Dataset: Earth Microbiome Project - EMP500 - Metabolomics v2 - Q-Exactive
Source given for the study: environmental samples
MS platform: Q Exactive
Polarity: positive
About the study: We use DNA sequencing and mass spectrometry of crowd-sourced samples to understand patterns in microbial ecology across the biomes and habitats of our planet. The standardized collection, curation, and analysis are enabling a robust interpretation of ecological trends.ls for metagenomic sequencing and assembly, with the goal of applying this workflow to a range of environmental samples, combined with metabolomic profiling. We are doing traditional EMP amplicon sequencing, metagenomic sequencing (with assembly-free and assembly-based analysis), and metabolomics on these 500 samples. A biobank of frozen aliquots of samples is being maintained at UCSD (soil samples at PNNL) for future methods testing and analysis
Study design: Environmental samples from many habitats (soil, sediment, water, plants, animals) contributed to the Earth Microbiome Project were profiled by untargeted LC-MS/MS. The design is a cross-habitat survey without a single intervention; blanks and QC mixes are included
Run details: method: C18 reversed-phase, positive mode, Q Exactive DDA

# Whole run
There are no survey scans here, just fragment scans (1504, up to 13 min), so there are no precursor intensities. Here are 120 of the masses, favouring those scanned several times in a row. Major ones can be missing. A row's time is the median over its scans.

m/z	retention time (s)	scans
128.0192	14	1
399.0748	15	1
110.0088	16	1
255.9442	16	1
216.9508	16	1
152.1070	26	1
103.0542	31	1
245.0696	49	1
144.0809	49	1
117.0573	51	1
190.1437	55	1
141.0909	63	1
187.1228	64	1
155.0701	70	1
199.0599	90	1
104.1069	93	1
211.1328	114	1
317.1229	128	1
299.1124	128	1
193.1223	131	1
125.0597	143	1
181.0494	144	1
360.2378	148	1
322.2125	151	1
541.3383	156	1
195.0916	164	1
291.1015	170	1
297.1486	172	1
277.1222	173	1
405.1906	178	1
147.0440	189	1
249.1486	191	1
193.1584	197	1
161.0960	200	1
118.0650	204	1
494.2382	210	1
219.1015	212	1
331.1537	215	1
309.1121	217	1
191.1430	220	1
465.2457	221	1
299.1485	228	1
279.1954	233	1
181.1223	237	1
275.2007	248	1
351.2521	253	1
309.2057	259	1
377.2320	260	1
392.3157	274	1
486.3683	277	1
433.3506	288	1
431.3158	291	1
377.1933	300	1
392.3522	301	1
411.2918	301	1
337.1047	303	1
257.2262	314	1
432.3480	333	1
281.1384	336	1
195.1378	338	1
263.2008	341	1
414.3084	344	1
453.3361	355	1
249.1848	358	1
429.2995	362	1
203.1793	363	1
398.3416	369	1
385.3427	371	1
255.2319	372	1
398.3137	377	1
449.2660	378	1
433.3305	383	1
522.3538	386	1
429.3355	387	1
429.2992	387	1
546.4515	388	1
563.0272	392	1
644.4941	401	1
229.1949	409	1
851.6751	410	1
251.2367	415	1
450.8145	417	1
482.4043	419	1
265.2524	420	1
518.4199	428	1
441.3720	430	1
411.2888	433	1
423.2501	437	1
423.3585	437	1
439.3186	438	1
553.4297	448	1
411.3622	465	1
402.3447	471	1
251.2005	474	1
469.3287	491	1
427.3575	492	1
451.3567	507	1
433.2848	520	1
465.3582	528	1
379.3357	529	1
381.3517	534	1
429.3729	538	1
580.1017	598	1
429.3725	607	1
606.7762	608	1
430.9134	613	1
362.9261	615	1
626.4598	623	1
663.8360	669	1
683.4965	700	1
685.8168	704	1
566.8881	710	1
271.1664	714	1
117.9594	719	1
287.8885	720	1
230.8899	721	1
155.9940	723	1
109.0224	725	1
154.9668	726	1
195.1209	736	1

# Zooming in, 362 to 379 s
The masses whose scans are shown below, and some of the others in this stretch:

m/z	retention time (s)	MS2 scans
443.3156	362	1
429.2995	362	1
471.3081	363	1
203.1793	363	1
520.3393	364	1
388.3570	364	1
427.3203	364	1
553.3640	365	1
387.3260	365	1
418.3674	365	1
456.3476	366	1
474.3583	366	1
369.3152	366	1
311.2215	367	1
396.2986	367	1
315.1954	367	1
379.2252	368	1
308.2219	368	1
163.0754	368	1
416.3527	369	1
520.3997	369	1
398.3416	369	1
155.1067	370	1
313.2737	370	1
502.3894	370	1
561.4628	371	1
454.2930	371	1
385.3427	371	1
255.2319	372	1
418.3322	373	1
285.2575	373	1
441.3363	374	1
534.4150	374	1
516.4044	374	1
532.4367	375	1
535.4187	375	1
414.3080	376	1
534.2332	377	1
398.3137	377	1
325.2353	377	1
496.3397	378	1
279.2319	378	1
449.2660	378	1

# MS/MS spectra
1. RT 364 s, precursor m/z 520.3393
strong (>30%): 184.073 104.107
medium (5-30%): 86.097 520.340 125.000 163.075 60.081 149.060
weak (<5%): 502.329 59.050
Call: Lipid: LPC 18:2 (C26H50NO7P, [M+H]+).
Assigned peaks: m/z 60.081 C3H10N+; m/z 86.097 C5H12N+; m/z 104.107 C5H14NO+; m/z 125.000 C2H6O4P+; m/z 149.060 C9H9O2+; m/z 163.075 C10H11O2+; m/z 184.073 C5H15NO4P+; m/z 502.329 C26H49NO6P+; m/z 520.340 C26H51NO7P+ (precursor)

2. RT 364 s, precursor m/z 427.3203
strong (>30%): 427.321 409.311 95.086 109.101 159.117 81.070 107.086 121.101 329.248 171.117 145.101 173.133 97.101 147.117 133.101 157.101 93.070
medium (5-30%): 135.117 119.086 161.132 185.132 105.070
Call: Formula only (level 4): ion C28H43O3+; adduct uncertain.
Assigned peaks: m/z 81.070 C6H9+; m/z 93.070 C7H9+; m/z 95.086 C7H11+; m/z 97.101 C7H13+; m/z 105.070 C8H9+; m/z 107.086 C8H11+; m/z 109.101 C8H13+; m/z 119.086 C9H11+; m/z 135.117 C10H15+; m/z 145.101 C11H13+; m/z 147.117 C11H15+; m/z 157.101 C12H13+; m/z 159.117 C12H15+; m/z 161.132 C12H17+; m/z 171.117 C13H15+; m/z 173.133 C13H17+; m/z 185.132 C14H17+; m/z 329.248 C22H33O2+; m/z 409.311 C28H41O2+; m/z 427.321 C28H43O3+ (precursor)

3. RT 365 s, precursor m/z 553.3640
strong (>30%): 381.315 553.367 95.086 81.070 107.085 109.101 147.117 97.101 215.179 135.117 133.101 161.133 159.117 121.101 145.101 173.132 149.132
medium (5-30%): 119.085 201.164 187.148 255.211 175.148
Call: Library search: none. Candidate ion formulas, none certain: C31H54O6P+ 0.31; C33H49N2O5+ 0.29. By mass alone: 173.132 C13H17+, 161.133 C12H17+, 159.117 C12H15+, 149.132 C11H17+, 147.117 C11H15+, 145.101 C11H13+, 135.117 C10H15+, 119.085 C9H11+, 109.101 C8H13+, 107.085 C8H11+, 97.101 C7H13+, 95.086 C7H11+, 81.070 C6H9+.

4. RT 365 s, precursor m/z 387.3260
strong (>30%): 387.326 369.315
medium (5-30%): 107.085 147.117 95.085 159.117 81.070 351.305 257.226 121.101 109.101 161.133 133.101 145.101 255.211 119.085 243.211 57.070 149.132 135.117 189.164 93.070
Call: Ion formula C26H43O2+; adduct and structure open.
Assigned peaks: m/z 57.070 C4H9+; m/z 81.070 C6H9+; m/z 93.070 C7H9+; m/z 95.085 C7H11+; m/z 107.085 C8H11+; m/z 109.101 C8H13+; m/z 119.085 C9H11+; m/z 135.117 C10H15+; m/z 145.101 C11H13+; m/z 147.117 C11H15+; m/z 149.132 C11H17+; m/z 159.117 C12H15+; m/z 161.133 C12H17+; m/z 189.164 C14H21+; m/z 243.211 C18H27+; m/z 255.211 C19H27+; m/z 257.226 C19H29+; m/z 351.305 C26H39+; m/z 369.315 C26H41O+; m/z 387.326 C26H43O2+ (precursor)

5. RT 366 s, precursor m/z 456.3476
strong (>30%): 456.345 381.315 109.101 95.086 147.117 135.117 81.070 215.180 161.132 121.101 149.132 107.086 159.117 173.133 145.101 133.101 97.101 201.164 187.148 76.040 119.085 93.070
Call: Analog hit: glycodeoxycholic acid | CC(CCC(=O)NCC(=O)O)C1CCC2C3CCC4CC(O)CCC4(C)C3CC(O)C12C | [M+H-2H2O]+ | delta +42.0470 | +C3H6. (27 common, 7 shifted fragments) Ion formula C29H46NO3+. The formula is firmer than the structure.
Assigned peaks: m/z 76.040 C2H6NO2+; m/z 81.070 C6H9+; m/z 93.070 C7H9+; m/z 95.086 C7H11+; m/z 107.086 C8H11+; m/z 109.101 C8H13+; m/z 119.085 C9H11+; m/z 135.117 C10H15+; m/z 145.101 C11H13+; m/z 147.117 C11H15+; m/z 149.132 C11H17+; m/z 159.117 C12H15+; m/z 161.132 C12H17+; m/z 173.133 C13H17+; m/z 187.148 C14H19+; m/z 201.164 C15H21+; m/z 215.180 C16H23+; m/z 381.315 C27H41O+; m/z 456.345 C29H46NO3+ (precursor)

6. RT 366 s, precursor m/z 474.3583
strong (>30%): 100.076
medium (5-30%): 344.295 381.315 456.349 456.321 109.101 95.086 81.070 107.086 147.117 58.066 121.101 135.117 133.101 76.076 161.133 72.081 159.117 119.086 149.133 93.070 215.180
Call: Ion formula C29H48NO4+; adduct and structure open.
Assigned peaks: m/z 58.066 C3H8N+; m/z 72.081 C4H10N+; m/z 76.076 C3H10NO+; m/z 81.070 C6H9+; m/z 93.070 C7H9+; m/z 95.086 C7H11+; m/z 100.076 C5H10NO+; m/z 107.086 C8H11+; m/z 109.101 C8H13+; m/z 119.086 C9H11+; m/z 135.117 C10H15+; m/z 147.117 C11H15+; m/z 149.133 C11H17+; m/z 159.117 C12H15+; m/z 161.133 C12H17+; m/z 215.180 C16H23+; m/z 344.295 C23H38NO+; m/z 381.315 C27H41O+

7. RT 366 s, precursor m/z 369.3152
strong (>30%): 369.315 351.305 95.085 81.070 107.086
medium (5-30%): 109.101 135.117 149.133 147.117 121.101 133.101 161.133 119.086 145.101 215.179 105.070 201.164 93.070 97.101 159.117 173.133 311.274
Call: Ion formula C26H41O+; adduct and structure open.
Assigned peaks: m/z 81.070 C6H9+; m/z 93.070 C7H9+; m/z 95.085 C7H11+; m/z 97.101 C7H13+; m/z 105.070 C8H9+; m/z 107.086 C8H11+; m/z 109.101 C8H13+; m/z 119.086 C9H11+; m/z 135.117 C10H15+; m/z 145.101 C11H13+; m/z 147.117 C11H15+; m/z 149.133 C11H17+; m/z 159.117 C12H15+; m/z 161.133 C12H17+; m/z 173.133 C13H17+; m/z 201.164 C15H21+; m/z 215.179 C16H23+; m/z 311.274 C23H35+; m/z 351.305 C26H39+; m/z 369.315 C26H41O+ (precursor)

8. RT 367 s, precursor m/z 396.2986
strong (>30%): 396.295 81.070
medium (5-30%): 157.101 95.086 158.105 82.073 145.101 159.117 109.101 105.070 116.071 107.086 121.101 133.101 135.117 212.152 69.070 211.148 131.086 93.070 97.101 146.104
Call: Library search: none. No formula scored well. By mass alone: 159.117 C12H15+, 157.101 C12H13+, 145.101 C11H13+, 135.117 C10H15+, 131.086 C10H11+, 116.071 C5H10NO2+, 109.101 C8H13+, 107.086 C8H11+, 105.070 C8H9+, 97.101 C7H13+, 95.086 C7H11+, 93.070 C7H9+, 81.070 C6H9+, 69.070 C5H9+.

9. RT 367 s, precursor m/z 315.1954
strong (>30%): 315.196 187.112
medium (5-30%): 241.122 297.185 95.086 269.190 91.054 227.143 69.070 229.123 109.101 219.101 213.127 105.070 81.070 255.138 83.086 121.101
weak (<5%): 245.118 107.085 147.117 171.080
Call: Ion formula C20H27O3+; adduct and structure open.
Assigned peaks: m/z 69.070 C5H9+; m/z 81.070 C6H9+; m/z 83.086 C6H11+; m/z 91.054 C7H7+; m/z 95.086 C7H11+; m/z 105.070 C8H9+; m/z 107.085 C8H11+; m/z 109.101 C8H13+; m/z 147.117 C11H15+; m/z 171.080 C12H11O+; m/z 187.112 C13H15O+; m/z 213.127 C15H17O+; m/z 219.101 C13H15O3+; m/z 227.143 C16H19O+; m/z 229.123 C15H17O2+; m/z 241.122 C16H17O2+; m/z 245.118 C15H17O3+; m/z 255.138 C17H19O2+; m/z 269.190 C19H25O+; m/z 297.185 C20H25O2+; m/z 315.196 C20H27O3+ (precursor)

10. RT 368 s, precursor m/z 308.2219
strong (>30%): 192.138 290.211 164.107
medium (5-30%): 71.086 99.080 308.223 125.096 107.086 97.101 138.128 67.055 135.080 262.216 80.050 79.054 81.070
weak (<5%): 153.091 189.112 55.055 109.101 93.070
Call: Ion C18H30NO3+, likely [M+H]+ of C18H29NO3; structure open.
Assigned peaks: m/z 55.055 C4H7+; m/z 67.055 C5H7+; m/z 71.086 C5H11+; m/z 79.054 C6H7+; m/z 80.050 C5H6N+; m/z 81.070 C6H9+; m/z 97.101 C7H13+; m/z 99.080 C6H11O+; m/z 107.086 C8H11+; m/z 125.096 C8H13O+; m/z 135.080 C9H11O+; m/z 138.128 C9H16N+; m/z 153.091 C9H13O2+; m/z 164.107 C10H14NO+; m/z 192.138 C12H18NO+; m/z 262.216 C17H28NO+; m/z 290.211 C18H28NO2+; m/z 308.223 C18H30NO3+ (precursor)

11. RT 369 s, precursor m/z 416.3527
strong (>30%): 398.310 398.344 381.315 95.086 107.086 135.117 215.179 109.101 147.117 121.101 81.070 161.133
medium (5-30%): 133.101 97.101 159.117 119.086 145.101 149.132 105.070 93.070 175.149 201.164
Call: Best ion formula, uncertain: C27H46NO2+.
Chance of each structure: CC(CCCC(C)C1CCC2C3CCC4CC(O)CCC4(C)C3CC(O)C12C)C(N)=O as [M+H-H2O]+ (in silico) (0.10); CC(CCCC(C)C1CCC2C3CC=C4CC(O)CCC4(C)C3CCC12C)C(N)=O as [M+H]+ (0.06); not listed (0.84)
Assigned peaks: m/z 81.070 C6H9+; m/z 93.070 C7H9+; m/z 95.086 C7H11+; m/z 97.101 C7H13+; m/z 105.070 C8H9+; m/z 107.086 C8H11+; m/z 109.101 C8H13+; m/z 119.086 C9H11+; m/z 135.117 C10H15+; m/z 145.101 C11H13+; m/z 147.117 C11H15+; m/z 149.132 C11H17+; m/z 159.117 C12H15+; m/z 161.133 C12H17+; m/z 175.149 C13H19+; m/z 201.164 C15H21+; m/z 215.179 C16H23+; m/z 381.315 C27H41O+

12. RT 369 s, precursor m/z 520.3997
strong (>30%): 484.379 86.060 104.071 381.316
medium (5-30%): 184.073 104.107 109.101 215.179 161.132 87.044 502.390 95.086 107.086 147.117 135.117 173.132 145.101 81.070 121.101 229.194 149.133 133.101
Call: Ion C31H54NO5+, likely [M+H]+ of C31H53NO5; structure open.
Chance of each structure for C31H53NO5 [M+H]+: CC(CCCC(C)C1CCC2C3CCC4CC(O)CCC4(C)C3CC(O)C12C)C(=O)NCCCC(=O)O (in silico) (0.20); not listed (0.80)
Assigned peaks: m/z 81.070 C6H9+; m/z 86.060 C4H8NO+; m/z 87.044 C4H7O2+; m/z 95.086 C7H11+; m/z 104.071 C4H10NO2+; m/z 104.107 C5H14NO+; m/z 107.086 C8H11+; m/z 109.101 C8H13+; m/z 135.117 C10H15+; m/z 145.101 C11H13+; m/z 147.117 C11H15+; m/z 149.133 C11H17+; m/z 161.132 C12H17+; m/z 173.132 C13H17+; m/z 215.179 C16H23+; m/z 229.194 C17H25+; m/z 484.379 C31H50NO3+; m/z 502.390 C31H52NO4+

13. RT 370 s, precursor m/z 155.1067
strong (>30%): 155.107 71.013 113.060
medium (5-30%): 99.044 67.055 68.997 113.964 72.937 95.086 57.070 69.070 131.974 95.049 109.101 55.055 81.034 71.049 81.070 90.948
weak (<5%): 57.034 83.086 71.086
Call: Ion formula C9H15O2+; adduct and structure open.
Assigned peaks: m/z 55.055 C4H7+; m/z 57.034 C3H5O+; m/z 57.070 C4H9+; m/z 67.055 C5H7+; m/z 68.997 C3HO2+; m/z 69.070 C5H9+; m/z 71.013 C3H3O2+; m/z 71.049 C4H7O+; m/z 71.086 C5H11+; m/z 81.034 C5H5O+; m/z 81.070 C6H9+; m/z 83.086 C6H11+; m/z 95.049 C6H7O+; m/z 95.086 C7H11+; m/z 99.044 C5H7O2+; m/z 109.101 C8H13+; m/z 113.060 C6H9O2+; m/z 155.107 C9H15O2+ (precursor)

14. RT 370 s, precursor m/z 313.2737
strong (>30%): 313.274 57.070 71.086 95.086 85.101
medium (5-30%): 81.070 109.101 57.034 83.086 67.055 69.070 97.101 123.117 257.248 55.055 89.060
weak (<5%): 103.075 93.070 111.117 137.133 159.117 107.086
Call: Ion formula C19H37O3+; adduct and structure open.
Assigned peaks: m/z 55.055 C4H7+; m/z 57.034 C3H5O+; m/z 57.070 C4H9+; m/z 67.055 C5H7+; m/z 69.070 C5H9+; m/z 71.086 C5H11+; m/z 81.070 C6H9+; m/z 83.086 C6H11+; m/z 85.101 C6H13+; m/z 93.070 C7H9+; m/z 95.086 C7H11+; m/z 97.101 C7H13+; m/z 103.075 C5H11O2+; m/z 107.086 C8H11+; m/z 109.101 C8H13+; m/z 111.117 C8H15+; m/z 123.117 C9H15+; m/z 137.133 C10H17+; m/z 159.117 C12H15+; m/z 257.248 C16H33O2+; m/z 313.274 C19H37O3+ (precursor)

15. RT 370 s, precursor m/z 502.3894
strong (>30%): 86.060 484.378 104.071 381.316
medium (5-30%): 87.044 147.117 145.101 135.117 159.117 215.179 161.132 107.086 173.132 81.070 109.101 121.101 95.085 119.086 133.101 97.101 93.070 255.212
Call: Elutes with scan 12, and the two masses fit one molecule, C31H53NO5, as [M+H]+ there and [M+H-H2O]+ here. That would make the ion C31H52NO4+.
Assigned peaks: m/z 81.070 C6H9+; m/z 86.060 C4H8NO+; m/z 87.044 C4H7O2+; m/z 93.070 C7H9+; m/z 95.085 C7H11+; m/z 97.101 C7H13+; m/z 104.071 C4H10NO2+; m/z 107.086 C8H11+; m/z 109.101 C8H13+; m/z 119.086 C9H11+; m/z 135.117 C10H15+; m/z 145.101 C11H13+; m/z 147.117 C11H15+; m/z 159.117 C12H15+; m/z 161.132 C12H17+; m/z 173.132 C13H17+; m/z 215.179 C16H23+; m/z 381.316 C27H41O+; m/z 484.378 C31H50NO3+

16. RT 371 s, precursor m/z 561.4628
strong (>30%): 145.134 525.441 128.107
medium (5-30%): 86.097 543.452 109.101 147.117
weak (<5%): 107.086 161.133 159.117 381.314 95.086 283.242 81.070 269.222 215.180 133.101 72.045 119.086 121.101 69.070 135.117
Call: Level 3: related to the [M+H]+ ion of N-acetyl-cadaverine-CDCA, CC(=O)NCCCCCNC(=O)CCC(C)C1CCC2C3C(O)CC4CC(O)CCC4(C)C3CCC12C, with +C3H6 (+42.0470 Da). 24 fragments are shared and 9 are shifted. That gives C34H60N2O4 ([M+H]+). The scaffold is a hypothesis.
Assigned peaks: m/z 69.070 C5H9+; m/z 72.045 C3H6NO+; m/z 81.070 C6H9+; m/z 86.097 C5H12N+; m/z 95.086 C7H11+; m/z 107.086 C8H11+; m/z 109.101 C8H13+; m/z 119.086 C9H11+; m/z 128.107 C7H14NO+; m/z 135.117 C10H15+; m/z 145.134 C7H17N2O+; m/z 147.117 C11H15+; m/z 159.117 C12H15+; m/z 161.133 C12H17+; m/z 215.180 C16H23+; m/z 269.222 C15H29N2O2+; m/z 283.242 C21H31+

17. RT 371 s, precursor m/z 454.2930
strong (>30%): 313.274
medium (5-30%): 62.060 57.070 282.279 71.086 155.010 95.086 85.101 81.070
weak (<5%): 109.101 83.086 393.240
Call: Lipid: LPE 16:0 (C21H44NO7P, [M+H]+).
Assigned peaks: m/z 57.070 C4H9+; m/z 62.060 C2H8NO+; m/z 71.086 C5H11+; m/z 81.070 C6H9+; m/z 83.086 C6H11+; m/z 85.101 C6H13+; m/z 95.086 C7H11+; m/z 109.101 C8H13+; m/z 155.010 C3H8O5P+; m/z 282.279 C18H36NO+; m/z 313.274 C19H37O3+

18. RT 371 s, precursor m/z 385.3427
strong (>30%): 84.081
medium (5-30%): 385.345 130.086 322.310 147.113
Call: Ion C22H45N2O3+, likely [M+H]+ of C22H44N2O3; structure open. Class: Carboxylic acids and derivatives.
Chance of each structure for C22H44N2O3 [M+H]+: 2-amino-6-(hexadecanoylamino)hexanoic acid, CCCCCCCCCCCCCCCC(=O)NCCCCC(N)C(=O)O (0.18); Lys-C16:0, CCCCCCCCCCCCCCCC(=O)NC(CCCCN)C(=O)O (0.12); not listed (0.70)
Assigned peaks: m/z 84.081 C5H10N+; m/z 130.086 C6H12NO2+; m/z 147.113 C6H15N2O2+; m/z 322.310 C21H40NO+; m/z 385.345 C22H45N2O3+ (precursor)

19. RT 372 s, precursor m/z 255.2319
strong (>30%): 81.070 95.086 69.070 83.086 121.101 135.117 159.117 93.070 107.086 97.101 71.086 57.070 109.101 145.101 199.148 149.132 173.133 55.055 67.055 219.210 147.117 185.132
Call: Ion formula C16H31O2+; adduct and structure open.
Assigned peaks: m/z 55.055 C4H7+; m/z 57.070 C4H9+; m/z 67.055 C5H7+; m/z 69.070 C5H9+; m/z 71.086 C5H11+; m/z 81.070 C6H9+; m/z 83.086 C6H11+; m/z 93.070 C7H9+; m/z 95.086 C7H11+; m/z 97.101 C7H13+; m/z 107.086 C8H11+; m/z 109.101 C8H13+; m/z 135.117 C10H15+; m/z 219.210 C16H27+

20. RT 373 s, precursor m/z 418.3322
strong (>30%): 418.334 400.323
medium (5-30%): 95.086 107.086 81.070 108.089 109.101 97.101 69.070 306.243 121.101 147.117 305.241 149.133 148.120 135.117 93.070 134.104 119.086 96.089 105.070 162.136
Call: Best ion formula, uncertain: C26H44NO3+.
Assigned peaks: m/z 69.070 C5H9+; m/z 81.070 C6H9+; m/z 93.070 C7H9+; m/z 95.086 C7H11+; m/z 97.101 C7H13+; m/z 105.070 C8H9+; m/z 107.086 C8H11+; m/z 109.101 C8H13+; m/z 119.086 C9H11+; m/z 135.117 C10H15+; m/z 147.117 C11H15+; m/z 149.133 C11H17+; m/z 306.243 C19H32NO2+; m/z 418.334 C26H44NO3+ (precursor)

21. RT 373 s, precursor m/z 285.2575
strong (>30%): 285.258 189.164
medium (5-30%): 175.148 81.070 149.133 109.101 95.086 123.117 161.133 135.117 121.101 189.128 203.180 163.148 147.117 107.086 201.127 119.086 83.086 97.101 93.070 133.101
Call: Ion formula C21H33+; adduct and structure open. This ion alone may not settle the call.
Assigned peaks: m/z 81.070 C6H9+; m/z 83.086 C6H11+; m/z 93.070 C7H9+; m/z 95.086 C7H11+; m/z 97.101 C7H13+; m/z 107.086 C8H11+; m/z 109.101 C8H13+; m/z 119.086 C9H11+; m/z 123.117 C9H15+; m/z 135.117 C10H15+; m/z 147.117 C11H15+; m/z 149.133 C11H17+; m/z 161.133 C12H17+; m/z 163.148 C12H19+; m/z 175.148 C13H19+; m/z 189.164 C14H21+; m/z 203.180 C15H23+; m/z 285.258 C21H33+ (precursor)

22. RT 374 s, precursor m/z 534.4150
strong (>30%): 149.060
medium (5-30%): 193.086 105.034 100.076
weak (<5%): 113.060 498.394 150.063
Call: Best ion formula, uncertain: C32H56NO5+.
Assigned peaks: m/z 100.076 C5H10NO+; m/z 105.034 C7H5O+; m/z 113.060 C6H9O2+; m/z 149.060 C9H9O2+; m/z 193.086 C11H13O3+; m/z 498.394 C32H52NO3+

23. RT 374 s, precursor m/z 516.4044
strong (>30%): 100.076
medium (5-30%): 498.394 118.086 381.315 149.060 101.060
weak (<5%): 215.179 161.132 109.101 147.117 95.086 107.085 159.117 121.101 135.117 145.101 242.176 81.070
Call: Ion formula C32H54NO4+; adduct and structure open.
Assigned peaks: m/z 100.076 C5H10NO+; m/z 101.060 C5H9O2+; m/z 109.101 C8H13+; m/z 118.086 C5H12NO2+; m/z 147.117 C11H15+; m/z 149.060 C9H9O2+; m/z 161.132 C12H17+; m/z 215.179 C16H23+; m/z 381.315 C27H41O+; m/z 498.394 C32H52NO3+

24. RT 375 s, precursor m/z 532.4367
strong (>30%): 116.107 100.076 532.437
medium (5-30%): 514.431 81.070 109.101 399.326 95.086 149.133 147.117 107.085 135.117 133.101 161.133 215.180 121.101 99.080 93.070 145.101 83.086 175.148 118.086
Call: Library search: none. Candidate ion formulas, none certain: C33H58NO4+ 0.77. Under C33H58NO4+: fragment formulas: 399.326 C27H43O2+, 215.180 C16H23+, 175.148 C13H19+, 161.133 C12H17+, 149.133 C11H17+, 147.117 C11H15+, 145.101 C11H13+, 135.117 C10H15+, 109.101 C8H13+, 107.085 C8H11+, 99.080 C6H11O+, 95.086 C7H11+, 93.070 C7H9+, 83.086 C6H11+, 81.070 C6H9+.

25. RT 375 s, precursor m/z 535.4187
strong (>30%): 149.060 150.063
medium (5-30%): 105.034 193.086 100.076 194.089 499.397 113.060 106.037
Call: Best ion formula, uncertain: C32H56NO5+. What was isolated is the M+1 isotope of that ion.

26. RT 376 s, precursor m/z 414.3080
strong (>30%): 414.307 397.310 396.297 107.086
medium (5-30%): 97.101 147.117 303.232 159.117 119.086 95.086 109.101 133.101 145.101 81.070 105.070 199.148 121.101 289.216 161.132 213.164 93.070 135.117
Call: Ion formula C27H41O3+; adduct and structure open. What was isolated is the M+1 isotope of that ion.

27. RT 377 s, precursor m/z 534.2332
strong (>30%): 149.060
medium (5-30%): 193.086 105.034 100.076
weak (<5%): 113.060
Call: Ion formula C27H36NO10+; adduct and structure open.
Assigned peaks: m/z 105.034 C7H5O+; m/z 149.060 C9H9O2+; m/z 193.086 C11H13O3+

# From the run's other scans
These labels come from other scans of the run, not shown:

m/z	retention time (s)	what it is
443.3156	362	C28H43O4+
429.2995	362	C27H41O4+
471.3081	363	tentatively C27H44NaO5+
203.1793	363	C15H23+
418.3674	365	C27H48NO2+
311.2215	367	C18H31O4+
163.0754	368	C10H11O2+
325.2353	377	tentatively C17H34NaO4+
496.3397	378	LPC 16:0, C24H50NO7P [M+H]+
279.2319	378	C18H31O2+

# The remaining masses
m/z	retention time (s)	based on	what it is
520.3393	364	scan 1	LPC 18:2, C26H50NO7P [M+H]+
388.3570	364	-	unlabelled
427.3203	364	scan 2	C28H43O3+
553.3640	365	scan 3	unlabelled
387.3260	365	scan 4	C26H43O2+
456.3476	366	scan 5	C29H46NO3+
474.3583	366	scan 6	C29H48NO4+
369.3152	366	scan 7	C26H41O+
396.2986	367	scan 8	unlabelled
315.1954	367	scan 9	C20H27O3+
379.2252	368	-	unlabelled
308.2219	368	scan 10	probably C18H29NO3 [M+H]+
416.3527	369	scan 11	tentatively C27H46NO2+
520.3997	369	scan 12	probably C31H53NO5 [M+H]+
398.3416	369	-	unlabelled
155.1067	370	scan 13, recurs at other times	C9H15O2+ (perhaps background, or a peak's tail)
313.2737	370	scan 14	C19H37O3+
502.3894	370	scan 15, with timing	probably [M+H-H2O]+ of the molecule that gives 520.3997 (C31H53NO5)
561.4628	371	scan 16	probably C34H60N2O4 [M+H]+
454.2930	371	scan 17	LPE 16:0, C21H44NO7P [M+H]+
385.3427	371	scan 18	probably C22H44N2O3 [M+H]+
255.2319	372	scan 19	C16H31O2+
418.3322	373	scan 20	tentatively C26H44NO3+
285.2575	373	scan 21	probably C21H33+
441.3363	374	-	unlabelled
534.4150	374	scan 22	tentatively C32H56NO5+
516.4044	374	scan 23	C32H54NO4+
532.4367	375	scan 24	unlabelled
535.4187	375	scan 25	perhaps an isotope peak of C32H56NO5+
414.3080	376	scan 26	perhaps an isotope peak of C27H41O3+
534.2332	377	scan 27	C27H36NO10+
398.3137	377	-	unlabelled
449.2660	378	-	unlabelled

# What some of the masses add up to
- At 369 s, 2 masses probably come from one molecule, C31H53NO5: 520.3997 [M+H]+ and 502.3894 [M+H-H2O]+.